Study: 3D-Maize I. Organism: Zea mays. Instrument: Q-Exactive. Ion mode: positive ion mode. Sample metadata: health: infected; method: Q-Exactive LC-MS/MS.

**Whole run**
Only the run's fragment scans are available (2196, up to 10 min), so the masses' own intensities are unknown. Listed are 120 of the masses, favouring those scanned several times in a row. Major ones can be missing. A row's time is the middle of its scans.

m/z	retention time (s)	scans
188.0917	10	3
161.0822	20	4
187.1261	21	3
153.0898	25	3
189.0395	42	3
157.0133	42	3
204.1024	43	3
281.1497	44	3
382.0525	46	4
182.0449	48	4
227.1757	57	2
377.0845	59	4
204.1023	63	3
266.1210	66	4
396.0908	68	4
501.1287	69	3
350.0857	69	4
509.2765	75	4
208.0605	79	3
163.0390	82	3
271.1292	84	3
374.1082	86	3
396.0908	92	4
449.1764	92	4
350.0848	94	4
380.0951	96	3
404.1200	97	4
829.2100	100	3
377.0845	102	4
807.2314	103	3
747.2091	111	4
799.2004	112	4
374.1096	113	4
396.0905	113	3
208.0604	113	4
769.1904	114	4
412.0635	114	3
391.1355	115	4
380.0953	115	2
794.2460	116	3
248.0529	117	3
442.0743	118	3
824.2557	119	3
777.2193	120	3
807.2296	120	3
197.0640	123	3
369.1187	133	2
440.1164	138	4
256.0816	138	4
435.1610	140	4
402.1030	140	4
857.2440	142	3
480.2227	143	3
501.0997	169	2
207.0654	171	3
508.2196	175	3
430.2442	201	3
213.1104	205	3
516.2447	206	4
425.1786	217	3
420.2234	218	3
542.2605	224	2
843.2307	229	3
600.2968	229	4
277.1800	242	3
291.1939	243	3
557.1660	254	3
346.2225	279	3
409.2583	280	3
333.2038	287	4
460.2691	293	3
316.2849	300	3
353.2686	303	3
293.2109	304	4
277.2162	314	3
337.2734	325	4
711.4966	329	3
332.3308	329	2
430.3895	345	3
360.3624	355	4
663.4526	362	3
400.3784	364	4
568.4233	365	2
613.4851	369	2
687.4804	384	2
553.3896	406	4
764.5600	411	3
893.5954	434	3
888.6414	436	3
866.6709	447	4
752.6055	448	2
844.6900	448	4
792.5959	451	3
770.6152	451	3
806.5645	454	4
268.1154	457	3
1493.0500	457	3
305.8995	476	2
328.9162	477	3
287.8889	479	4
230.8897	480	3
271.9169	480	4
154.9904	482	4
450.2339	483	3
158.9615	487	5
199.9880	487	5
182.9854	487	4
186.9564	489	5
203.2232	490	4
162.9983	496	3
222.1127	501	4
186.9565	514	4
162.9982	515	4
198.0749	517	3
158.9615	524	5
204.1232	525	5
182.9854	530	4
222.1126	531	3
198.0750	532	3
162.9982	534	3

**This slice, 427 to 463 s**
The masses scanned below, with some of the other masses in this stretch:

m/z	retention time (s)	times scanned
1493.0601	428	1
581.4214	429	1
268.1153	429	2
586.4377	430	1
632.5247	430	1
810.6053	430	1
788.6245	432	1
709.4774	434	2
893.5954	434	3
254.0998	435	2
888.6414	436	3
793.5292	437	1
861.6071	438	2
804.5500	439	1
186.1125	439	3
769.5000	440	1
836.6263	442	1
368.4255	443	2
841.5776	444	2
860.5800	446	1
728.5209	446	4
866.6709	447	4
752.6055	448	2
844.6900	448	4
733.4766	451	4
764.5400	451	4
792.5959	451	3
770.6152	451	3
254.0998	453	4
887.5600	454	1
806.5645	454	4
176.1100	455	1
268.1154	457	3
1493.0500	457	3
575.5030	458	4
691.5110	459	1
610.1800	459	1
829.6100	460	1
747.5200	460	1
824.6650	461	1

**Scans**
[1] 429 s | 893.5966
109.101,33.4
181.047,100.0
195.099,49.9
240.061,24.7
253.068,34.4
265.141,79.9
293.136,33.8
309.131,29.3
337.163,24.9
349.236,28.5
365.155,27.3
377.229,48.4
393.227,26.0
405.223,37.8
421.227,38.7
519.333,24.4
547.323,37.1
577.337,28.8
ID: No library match. No formula scored well. Fragments with one fitting formula: 109.101 C8H13+.

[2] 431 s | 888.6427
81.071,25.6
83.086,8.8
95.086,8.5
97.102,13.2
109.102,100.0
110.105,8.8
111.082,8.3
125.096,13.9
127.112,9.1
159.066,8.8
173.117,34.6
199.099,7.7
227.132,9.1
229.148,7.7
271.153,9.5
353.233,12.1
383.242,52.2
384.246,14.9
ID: Tentative composition C48H90NO13+. Estimated probability 0.63.
Peak assignments:
m/z 383.242 C21H35O6+
m/z 353.233 C20H33O5+
m/z 271.153 C14H23O5+
m/z 173.117 C9H17O3+
m/z 159.066 C7H11O4+
m/z 127.112 C8H15O+
m/z 125.096 C8H13O+
m/z 109.102 C8H13+
m/z 97.102 C7H13+
m/z 95.086 C7H11+
m/z 83.086 C6H11+
m/z 81.071 C6H9+

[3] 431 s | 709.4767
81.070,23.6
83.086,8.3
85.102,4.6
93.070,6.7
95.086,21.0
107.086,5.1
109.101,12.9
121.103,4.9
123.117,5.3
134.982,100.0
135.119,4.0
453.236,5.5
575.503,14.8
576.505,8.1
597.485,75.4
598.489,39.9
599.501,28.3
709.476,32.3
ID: Ion C38H71NaO8P+, likely [M+Na]+ of C38H71O8P; structure open. Estimated probability 0.95.
Peak assignments:
m/z 709.476 C38H71NaO8P+ (precursor)
m/z 599.501 C37H68NaO4+
m/z 134.982 CH5NaO4P+
m/z 123.117 C9H15+
m/z 109.101 C8H13+
m/z 107.086 C8H11+
m/z 95.086 C7H11+
m/z 93.070 C7H9+
m/z 85.102 C6H13+
m/z 83.086 C6H11+
m/z 81.070 C6H9+

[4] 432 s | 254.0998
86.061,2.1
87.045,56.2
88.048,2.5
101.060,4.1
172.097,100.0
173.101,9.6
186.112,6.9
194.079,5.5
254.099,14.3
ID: [M+Na]+ of C10H17NO5; best candidate, uncertain: 2-[acetyl(2-acetyloxyethyl)amino]ethyl acetate, CC(=O)OCCN(CCOC(C)=O)C(C)=O. Estimated probability 0.65.
Structure candidates for C10H17NO5 [M+Na]+, most likely first:
2-[acetyl(2-acetyloxyethyl)amino]ethyl acetate, CC(=O)OCCN(CCOC(C)=O)C(C)=O 65%
other 35%
Peak assignments:
m/z 254.099 C10H17NNaO5+ (precursor)
m/z 194.079 C8H13NNaO3+ (C2H4O2 lost)
m/z 186.112 C9H16NO3+ (CHNaO2 lost)
m/z 172.097 C8H14NO3+ (C2H3NaO2 lost)
m/z 101.060 C5H9O2+
m/z 87.045 C4H7O2+

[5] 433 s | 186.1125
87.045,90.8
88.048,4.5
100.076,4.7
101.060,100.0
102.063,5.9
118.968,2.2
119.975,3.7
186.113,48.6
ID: Ion formula C9H16NO3+; adduct and structure open. Estimated probability 0.99.
Peak assignments:
m/z 186.113 C9H16NO3+ (precursor)
m/z 101.060 C5H9O2+ (C4H7NO lost)
m/z 100.076 C5H10NO+ (C4H6O2 lost)
m/z 87.045 C4H7O2+ (C5H9NO lost)

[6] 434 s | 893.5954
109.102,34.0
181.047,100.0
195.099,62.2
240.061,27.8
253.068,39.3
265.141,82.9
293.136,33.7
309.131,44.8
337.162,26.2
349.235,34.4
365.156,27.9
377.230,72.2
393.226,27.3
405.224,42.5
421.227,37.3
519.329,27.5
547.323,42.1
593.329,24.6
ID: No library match. No formula scored well. Fragments with one fitting formula: 109.102 C8H13+.

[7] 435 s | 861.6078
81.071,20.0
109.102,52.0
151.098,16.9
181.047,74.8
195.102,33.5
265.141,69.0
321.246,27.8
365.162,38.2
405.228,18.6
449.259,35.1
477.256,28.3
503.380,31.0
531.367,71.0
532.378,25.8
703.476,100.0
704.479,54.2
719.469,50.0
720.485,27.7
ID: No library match. No formula scored well. Fragments with one fitting formula: 109.102 C8H13+, 81.071 C6H9+.

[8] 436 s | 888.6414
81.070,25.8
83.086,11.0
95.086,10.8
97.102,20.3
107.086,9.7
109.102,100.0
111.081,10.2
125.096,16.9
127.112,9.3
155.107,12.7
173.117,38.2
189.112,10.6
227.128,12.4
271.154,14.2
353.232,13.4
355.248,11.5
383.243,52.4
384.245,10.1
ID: Tentative composition C48H90NO13+. Estimated probability 0.63.
Peak assignments:
m/z 383.243 C21H35O6+
m/z 355.248 C20H35O5+
m/z 353.232 C20H33O5+
m/z 271.154 C14H23O5+
m/z 227.128 C12H19O4+
m/z 189.112 C9H17O4+
m/z 173.117 C9H17O3+
m/z 155.107 C9H15O2+
m/z 127.112 C8H15O+
m/z 125.096 C8H13O+
m/z 111.081 C7H11O+
m/z 109.102 C8H13+
m/z 107.086 C8H11+
m/z 97.102 C7H13+
m/z 95.086 C7H11+
m/z 83.086 C6H11+
m/z 81.070 C6H9+

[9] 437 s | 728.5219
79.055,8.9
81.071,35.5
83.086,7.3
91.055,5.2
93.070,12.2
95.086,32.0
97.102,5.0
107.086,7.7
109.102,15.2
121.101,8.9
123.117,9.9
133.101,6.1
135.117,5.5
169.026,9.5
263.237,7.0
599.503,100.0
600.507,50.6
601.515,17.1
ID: Tentative composition C40H75NO8P+. Estimated probability 0.79.
Peak assignments:
m/z 599.503 C39H67O4+
m/z 263.237 C18H31O+
m/z 169.026 C4H10O5P+
m/z 135.117 C10H15+
m/z 133.101 C10H13+
m/z 123.117 C9H15+
m/z 121.101 C9H13+
m/z 109.102 C8H13+
m/z 107.086 C8H11+
m/z 97.102 C7H13+
m/z 95.086 C7H11+
m/z 93.070 C7H9+
m/z 91.055 C7H7+
m/z 83.086 C6H11+
m/z 81.071 C6H9+
m/z 79.055 C6H7+

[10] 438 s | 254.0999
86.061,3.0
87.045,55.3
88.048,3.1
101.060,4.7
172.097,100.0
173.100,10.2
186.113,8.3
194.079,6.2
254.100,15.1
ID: [M+Na]+ of C10H17NO5; best candidate, uncertain: 2-[acetyl(2-acetyloxyethyl)amino]ethyl acetate, CC(=O)OCCN(CCOC(C)=O)C(C)=O. Estimated probability 0.65.
Structure candidates for C10H17NO5 [M+Na]+, most likely first:
2-[acetyl(2-acetyloxyethyl)amino]ethyl acetate, CC(=O)OCCN(CCOC(C)=O)C(C)=O 65%
other 35%
Peak assignments:
m/z 254.100 C10H17NNaO5+ (precursor)
m/z 194.079 C8H13NNaO3+ (C2H4O2 lost)
m/z 186.113 C9H16NO3+ (CHNaO2 lost)
m/z 172.097 C8H14NO3+ (C2H3NaO2 lost)
m/z 101.060 C5H9O2+
m/z 87.045 C4H7O2+

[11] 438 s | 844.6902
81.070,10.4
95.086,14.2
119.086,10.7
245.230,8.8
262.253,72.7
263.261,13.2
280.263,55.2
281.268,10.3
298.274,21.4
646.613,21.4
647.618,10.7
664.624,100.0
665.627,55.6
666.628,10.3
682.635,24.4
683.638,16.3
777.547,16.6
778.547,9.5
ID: A weak lead: HexCer 42:1;O4, C48H93NO10, [M+H]+. Estimated probability 0.61.
Peak assignments:
m/z 683.638 C46H83O3+
m/z 682.635 C42H84NO5+
m/z 665.627 C46H81O2+
m/z 664.624 C42H82NO4+
m/z 646.613 C42H80NO3+
m/z 298.274 C18H36NO2+
m/z 280.263 C18H34NO+
m/z 262.253 C18H32N+
m/z 119.086 C9H11+
m/z 95.086 C7H11+
m/z 81.070 C6H9+

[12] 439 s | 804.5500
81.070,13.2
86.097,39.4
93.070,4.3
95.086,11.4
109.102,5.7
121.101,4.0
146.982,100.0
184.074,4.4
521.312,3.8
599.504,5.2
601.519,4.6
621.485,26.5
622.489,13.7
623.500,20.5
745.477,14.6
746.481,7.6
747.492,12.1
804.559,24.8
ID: A weak lead: PC 36:4, C44H80NO8P, [M+Na]+. Estimated probability 0.59.
Peak assignments:
m/z 804.559 C44H80NNaO8P+ (precursor)
m/z 747.492 C41H73NaO8P+ (C3H7N lost)
m/z 745.477 C41H71NaO8P+ (C3H9N lost)
m/z 146.982 C2H5NaO4P+
m/z 121.101 C9H13+
m/z 109.102 C8H13+
m/z 95.086 C7H11+
m/z 93.070 C7H9+
m/z 86.097 C5H12N+
m/z 81.070 C6H9+

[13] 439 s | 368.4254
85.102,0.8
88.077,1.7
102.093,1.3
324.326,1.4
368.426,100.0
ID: Tentative composition C25H54N+. A better scan would help confirm this.

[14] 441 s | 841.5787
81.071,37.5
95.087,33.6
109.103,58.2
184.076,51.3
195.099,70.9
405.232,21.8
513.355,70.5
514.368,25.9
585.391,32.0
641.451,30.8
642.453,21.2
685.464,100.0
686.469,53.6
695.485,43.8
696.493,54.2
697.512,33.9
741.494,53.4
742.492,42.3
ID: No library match. No formula scored well. Fragments with one fitting formula: 81.071 C6H9+.

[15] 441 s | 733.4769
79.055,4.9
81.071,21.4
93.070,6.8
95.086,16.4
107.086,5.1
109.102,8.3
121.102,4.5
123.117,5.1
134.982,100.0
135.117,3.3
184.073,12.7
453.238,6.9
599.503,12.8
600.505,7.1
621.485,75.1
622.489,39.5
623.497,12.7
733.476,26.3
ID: [M+Na]+ of C40H71O8P; a weak lead is CCCCCC=CCC=CCCCCCCCC(=O)OCC(COP(=O)(O)OC)OC(=O)CCCCCCCC=CCC=CCCCCC or something close to it. A better scan would help confirm this. Estimated probability 0.58.
Peak assignments:
m/z 733.476 C40H71NaO8P+ (precursor)
m/z 453.238 C22H39NaO6P+
m/z 134.982 CH5NaO4P+
m/z 123.117 C9H15+
m/z 121.102 C9H13+
m/z 109.102 C8H13+
m/z 107.086 C8H11+
m/z 95.086 C7H11+
m/z 93.070 C7H9+
m/z 81.071 C6H9+
m/z 79.055 C6H7+

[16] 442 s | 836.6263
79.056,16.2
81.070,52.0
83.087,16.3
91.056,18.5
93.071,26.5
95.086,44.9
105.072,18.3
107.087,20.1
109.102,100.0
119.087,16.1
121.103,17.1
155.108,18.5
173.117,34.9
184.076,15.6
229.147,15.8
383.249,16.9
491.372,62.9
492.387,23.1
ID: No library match. No formula scored well. Fragments with one fitting formula: 109.102 C8H13+, 95.086 C7H11+, 81.070 C6H9+.

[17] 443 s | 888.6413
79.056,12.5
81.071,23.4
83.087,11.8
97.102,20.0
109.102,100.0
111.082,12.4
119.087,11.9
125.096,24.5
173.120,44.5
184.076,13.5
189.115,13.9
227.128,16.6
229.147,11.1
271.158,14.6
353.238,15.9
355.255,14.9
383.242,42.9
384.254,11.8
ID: Tentative composition C48H90NO13+. Estimated probability 0.63.
Peak assignments:
m/z 384.254 C24H34NO3+
m/z 383.242 C21H35O6+
m/z 271.158 C17H21NO2+•
m/z 229.147 C15H19NO+•
m/z 227.128 C12H19O4+
m/z 189.115 C12H15NO+•
m/z 184.076 C12H10NO+
m/z 173.120 C12H15N+•
m/z 125.096 C8H13O+
m/z 109.102 C8H13+
m/z 97.102 C7H13+

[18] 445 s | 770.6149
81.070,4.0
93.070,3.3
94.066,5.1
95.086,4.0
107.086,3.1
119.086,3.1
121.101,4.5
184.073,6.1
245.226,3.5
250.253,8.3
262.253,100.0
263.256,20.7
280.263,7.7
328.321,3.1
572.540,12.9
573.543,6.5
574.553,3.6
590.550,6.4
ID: Ion C44H84NO9+, likely [M+H]+ of C44H83NO9; structure open. Estimated probability 0.98.
Peak assignments:
m/z 590.550 C38H72NO3+
m/z 572.540 C38H70NO2+
m/z 280.263 C18H34NO+
m/z 262.253 C18H32N+
m/z 250.253 C17H32N+
m/z 121.101 C9H13+
m/z 95.086 C7H11+
m/z 94.066 C6H8N+
m/z 81.070 C6H9+

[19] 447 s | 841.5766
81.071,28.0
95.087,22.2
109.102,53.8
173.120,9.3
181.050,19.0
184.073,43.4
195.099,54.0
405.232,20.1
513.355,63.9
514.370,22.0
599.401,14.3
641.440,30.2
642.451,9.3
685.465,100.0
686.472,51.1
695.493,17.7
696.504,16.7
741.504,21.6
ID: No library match. No formula scored well. Fragments with one fitting formula: 109.102 C8H13+, 81.071 C6H9+.

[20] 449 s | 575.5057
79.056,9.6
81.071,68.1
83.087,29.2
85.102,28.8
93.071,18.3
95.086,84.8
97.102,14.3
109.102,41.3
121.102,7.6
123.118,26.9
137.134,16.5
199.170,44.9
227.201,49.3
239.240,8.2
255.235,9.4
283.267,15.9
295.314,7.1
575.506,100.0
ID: Tentative composition C37H67O4+. This spectrum alone may not be enough to confirm it. Estimated probability 0.68.
Peak assignments:
m/z 575.506 C37H67O4+ (precursor)
m/z 227.201 C14H27O2+
m/z 199.170 C12H23O2+
m/z 121.102 C9H13+
m/z 109.102 C8H13+
m/z 97.102 C7H13+
m/z 95.086 C7H11+
m/z 85.102 C6H13+
m/z 81.071 C6H9+

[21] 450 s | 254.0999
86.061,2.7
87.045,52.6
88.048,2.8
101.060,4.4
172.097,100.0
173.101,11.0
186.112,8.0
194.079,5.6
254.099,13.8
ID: [M+Na]+ of C10H17NO5; best candidate, uncertain: 2-[acetyl(2-acetyloxyethyl)amino]ethyl acetate, CC(=O)OCCN(CCOC(C)=O)C(C)=O. Estimated probability 0.65.
Structure candidates for C10H17NO5 [M+Na]+, most likely first:
2-[acetyl(2-acetyloxyethyl)amino]ethyl acetate, CC(=O)OCCN(CCOC(C)=O)C(C)=O 65%
other 35%
Peak assignments:
m/z 254.099 C10H17NNaO5+ (precursor)
m/z 194.079 C8H13NNaO3+ (C2H4O2 lost)
m/z 186.112 C9H16NO3+ (CHNaO2 lost)
m/z 172.097 C8H14NO3+ (C2H3NaO2 lost)
m/z 101.060 C5H9O2+
m/z 87.045 C4H7O2+

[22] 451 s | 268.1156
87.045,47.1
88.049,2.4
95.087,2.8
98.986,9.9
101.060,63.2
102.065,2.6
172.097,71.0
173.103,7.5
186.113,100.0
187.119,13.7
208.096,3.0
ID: Ion C11H19NNaO5+, likely [M+Na]+ of C11H19NO5; structure open. Another ion of the same compound would help confirm this. Estimated probability 0.85.
Peak assignments:
m/z 186.113 C9H16NO3+ (C2H3NaO2 lost)
m/z 172.097 C8H14NO3+ (C3H5NaO2 lost)
m/z 101.060 C5H9O2+
m/z 87.045 C4H7O2+

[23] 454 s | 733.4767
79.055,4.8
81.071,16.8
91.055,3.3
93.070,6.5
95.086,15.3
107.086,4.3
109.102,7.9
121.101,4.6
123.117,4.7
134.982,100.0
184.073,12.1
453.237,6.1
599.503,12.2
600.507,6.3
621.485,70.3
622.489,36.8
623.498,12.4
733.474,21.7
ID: [M+Na]+ of C40H71O8P; a weak lead is CCCCCC=CCC=CCCCCCCCC(=O)OCC(COP(=O)(O)OC)OC(=O)CCCCCCCC=CCC=CCCCCC or something close to it. A better scan would help confirm this. Estimated probability 0.58.
Peak assignments:
m/z 733.474 C40H71NaO8P+ (precursor)
m/z 453.237 C22H39NaO6P+
m/z 134.982 CH5NaO4P+
m/z 123.117 C9H15+
m/z 121.101 C9H13+
m/z 109.102 C8H13+
m/z 107.086 C8H11+
m/z 95.086 C7H11+
m/z 93.070 C7H9+
m/z 81.071 C6H9+
m/z 79.055 C6H7+

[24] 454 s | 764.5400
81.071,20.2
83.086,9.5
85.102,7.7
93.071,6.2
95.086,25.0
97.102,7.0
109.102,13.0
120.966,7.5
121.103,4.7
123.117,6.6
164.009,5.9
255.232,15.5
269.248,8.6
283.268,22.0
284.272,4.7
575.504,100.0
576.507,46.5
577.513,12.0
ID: Tentative composition C40H79NO10P+. A better scan would help confirm this. Estimated probability 0.69.
Peak assignments:
m/z 575.504 C37H67O4+
m/z 269.248 C17H33O2+
m/z 255.232 C16H31O2+
m/z 123.117 C9H15+
m/z 109.102 C8H13+
m/z 97.102 C7H13+
m/z 95.086 C7H11+
m/z 93.071 C7H9+
m/z 85.102 C6H13+
m/z 83.086 C6H11+
m/z 81.071 C6H9+

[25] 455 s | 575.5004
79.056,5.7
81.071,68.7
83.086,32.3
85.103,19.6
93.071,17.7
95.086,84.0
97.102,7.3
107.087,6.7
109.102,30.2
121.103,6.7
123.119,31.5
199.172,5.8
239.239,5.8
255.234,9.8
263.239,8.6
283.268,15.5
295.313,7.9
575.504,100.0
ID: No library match. Ranked ion formulas (unconfirmed): C32H67N2O6+ 0.10. Fragments with one fitting formula: 109.102 C8H13+, 97.102 C7H13+, 95.086 C7H11+, 83.086 C6H11+, 81.071 C6H9+.

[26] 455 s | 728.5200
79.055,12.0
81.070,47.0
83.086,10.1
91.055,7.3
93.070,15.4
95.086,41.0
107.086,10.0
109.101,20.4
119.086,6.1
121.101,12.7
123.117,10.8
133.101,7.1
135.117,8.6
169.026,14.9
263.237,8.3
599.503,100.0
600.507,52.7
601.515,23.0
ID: [M+NH4]+ of C40H71O8P; probably CCCCCC=CCC=CCCCCCCCC(=O)OCC(COP(=O)(O)OC)OC(=O)CCCCCCCC=CCC=CCCCCC or a near isomer. Estimated probability 0.72.
Peak assignments:
m/z 599.503 C39H67O4+
m/z 263.237 C18H31O+
m/z 169.026 C4H10O5P+
m/z 135.117 C10H15+
m/z 133.101 C10H13+
m/z 123.117 C9H15+
m/z 121.101 C9H13+
m/z 119.086 C9H11+
m/z 109.101 C8H13+
m/z 107.086 C8H11+
m/z 95.086 C7H11+
m/z 93.070 C7H9+
m/z 91.055 C7H7+
m/z 83.086 C6H11+
m/z 81.070 C6H9+
m/z 79.055 C6H7+

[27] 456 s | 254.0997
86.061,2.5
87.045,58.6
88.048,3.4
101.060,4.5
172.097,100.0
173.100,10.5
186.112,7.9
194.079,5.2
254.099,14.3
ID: [M+Na]+ of C10H17NO5; best candidate, uncertain: 2-[acetyl(2-acetyloxyethyl)amino]ethyl acetate, CC(=O)OCCN(CCOC(C)=O)C(C)=O. Estimated probability 0.65.
Structure candidates for C10H17NO5 [M+Na]+, most likely first:
2-[acetyl(2-acetyloxyethyl)amino]ethyl acetate, CC(=O)OCCN(CCOC(C)=O)C(C)=O 65%
other 35%
Peak assignments:
m/z 254.099 C10H17NNaO5+ (precursor)
m/z 194.079 C8H13NNaO3+ (C2H4O2 lost)
m/z 186.112 C9H16NO3+ (CHNaO2 lost)
m/z 172.097 C8H14NO3+ (C2H3NaO2 lost)
m/z 101.060 C5H9O2+
m/z 87.045 C4H7O2+

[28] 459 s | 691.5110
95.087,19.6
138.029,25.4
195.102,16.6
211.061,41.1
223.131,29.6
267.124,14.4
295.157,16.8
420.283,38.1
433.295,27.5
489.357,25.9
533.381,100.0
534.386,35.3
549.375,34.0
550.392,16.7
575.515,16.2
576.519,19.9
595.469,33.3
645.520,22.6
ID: Tentative composition C37H73NO8P+. The selected precursor is its M+1 isotope peak.

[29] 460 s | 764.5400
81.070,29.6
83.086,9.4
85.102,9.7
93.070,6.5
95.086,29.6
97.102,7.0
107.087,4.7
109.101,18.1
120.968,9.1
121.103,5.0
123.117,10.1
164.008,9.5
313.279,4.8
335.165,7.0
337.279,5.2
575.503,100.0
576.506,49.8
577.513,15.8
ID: Ion C40H79NO10P+, likely [M+NH4]+ of C40H75O10P; structure open. Estimated probability 0.74.
Peak assignments:
m/z 575.503 C37H67O4+
m/z 335.165 C22H23O3+
m/z 123.117 C9H15+
m/z 109.101 C8H13+
m/z 97.102 C7H13+
m/z 95.086 C7H11+
m/z 93.070 C7H9+
m/z 85.102 C6H13+
m/z 83.086 C6H11+
m/z 81.070 C6H9+

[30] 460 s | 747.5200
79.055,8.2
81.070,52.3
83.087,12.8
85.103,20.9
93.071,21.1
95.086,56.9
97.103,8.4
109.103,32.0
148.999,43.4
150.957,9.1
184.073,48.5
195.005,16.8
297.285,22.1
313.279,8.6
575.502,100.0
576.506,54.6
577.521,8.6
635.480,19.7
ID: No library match. No formula scored well. Fragments with one fitting formula: 95.086 C7H11+, 81.070 C6H9+, 79.055 C6H7+.

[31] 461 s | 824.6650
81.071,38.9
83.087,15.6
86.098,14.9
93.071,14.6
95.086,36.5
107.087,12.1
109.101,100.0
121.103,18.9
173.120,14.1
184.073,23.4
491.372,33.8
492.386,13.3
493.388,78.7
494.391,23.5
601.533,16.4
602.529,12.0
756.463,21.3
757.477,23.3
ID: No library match. No formula scored well. Fragments with one fitting formula: 109.101 C8H13+, 95.086 C7H11+, 81.071 C6H9+.

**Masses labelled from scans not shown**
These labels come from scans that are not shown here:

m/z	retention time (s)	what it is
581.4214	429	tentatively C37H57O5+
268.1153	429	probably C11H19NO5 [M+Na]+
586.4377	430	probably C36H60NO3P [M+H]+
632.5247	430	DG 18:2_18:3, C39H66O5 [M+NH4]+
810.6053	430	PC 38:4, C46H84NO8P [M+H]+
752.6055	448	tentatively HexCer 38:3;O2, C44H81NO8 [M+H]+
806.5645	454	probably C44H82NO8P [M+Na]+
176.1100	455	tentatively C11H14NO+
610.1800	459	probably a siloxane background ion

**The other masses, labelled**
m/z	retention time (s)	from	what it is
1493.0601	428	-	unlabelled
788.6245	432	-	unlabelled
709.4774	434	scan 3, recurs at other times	probably C38H71O8P [M+Na]+ (perhaps background, or a peak's tail)
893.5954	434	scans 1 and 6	unlabelled
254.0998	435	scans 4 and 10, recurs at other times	tentatively 2-[acetyl(2-acetyloxyethyl)amino]ethyl acetate, C10H17NO5 [M+Na]+, usually a lab contaminant (perhaps background, or a peak's tail)
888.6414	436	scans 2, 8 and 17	tentatively C48H90NO13+
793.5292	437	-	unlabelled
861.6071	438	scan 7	unlabelled
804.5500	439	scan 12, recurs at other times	tentatively PC 36:4, C44H80NO8P [M+Na]+ (perhaps background, or a peak's tail)
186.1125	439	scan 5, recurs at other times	C9H16NO3+ (perhaps background, or a peak's tail)
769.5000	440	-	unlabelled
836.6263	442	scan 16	unlabelled
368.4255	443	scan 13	tentatively C25H54N+
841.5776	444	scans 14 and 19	unlabelled
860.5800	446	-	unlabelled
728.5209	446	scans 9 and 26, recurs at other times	likely CCCCCC=CCC=CCCCCCCCC(=O)OCC(COP(=O)(O)OC)OC(=O)CCCCCCCC=CCC=CCCCCC or an isomer, C40H71O8P [M+NH4]+ (perhaps background, or a peak's tail)
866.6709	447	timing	probably [M+Na]+ of the molecule that gives 844.6900 (tentatively HexCer 42:1;O4)
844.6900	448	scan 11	tentatively HexCer 42:1;O4, C48H93NO10 [M+H]+
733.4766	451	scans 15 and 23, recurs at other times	tentatively CCCCCC=CCC=CCCCCCCCC(=O)OCC(COP(=O)(O)OC)OC(=O)CCCCCCCC=CCC=CCCCCC or an isomer, C40H71O8P [M+Na]+ (perhaps background, or a peak's tail)
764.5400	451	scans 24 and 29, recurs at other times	probably C40H75O10P [M+NH4]+ (perhaps background, or a peak's tail)
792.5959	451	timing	probably [M+Na]+ of the molecule that gives 770.6152 (C44H83NO9)
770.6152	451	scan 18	probably C44H83NO9 [M+H]+
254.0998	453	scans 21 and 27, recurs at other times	tentatively 2-[acetyl(2-acetyloxyethyl)amino]ethyl acetate, C10H17NO5 [M+Na]+, usually a lab contaminant (perhaps background, or a peak's tail)
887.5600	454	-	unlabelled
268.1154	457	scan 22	probably C11H19NO5 [M+Na]+
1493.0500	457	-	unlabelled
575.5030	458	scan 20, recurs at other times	tentatively C37H67O4+ (perhaps background, or a peak's tail)
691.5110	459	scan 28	perhaps an isotope peak of C37H73NO8P+
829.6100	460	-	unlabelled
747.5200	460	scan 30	unlabelled
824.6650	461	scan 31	unlabelled

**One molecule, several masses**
- At 448 s, 2 masses probably come from one molecule, tentatively HexCer 42:1;O4 (C48H93NO10): 844.6900 [M+H]+ and 866.6709 [M+Na]+.
- At 451 s, 2 masses probably come from one molecule, C44H83NO9: 770.6152 [M+H]+ and 792.5959 [M+Na]+.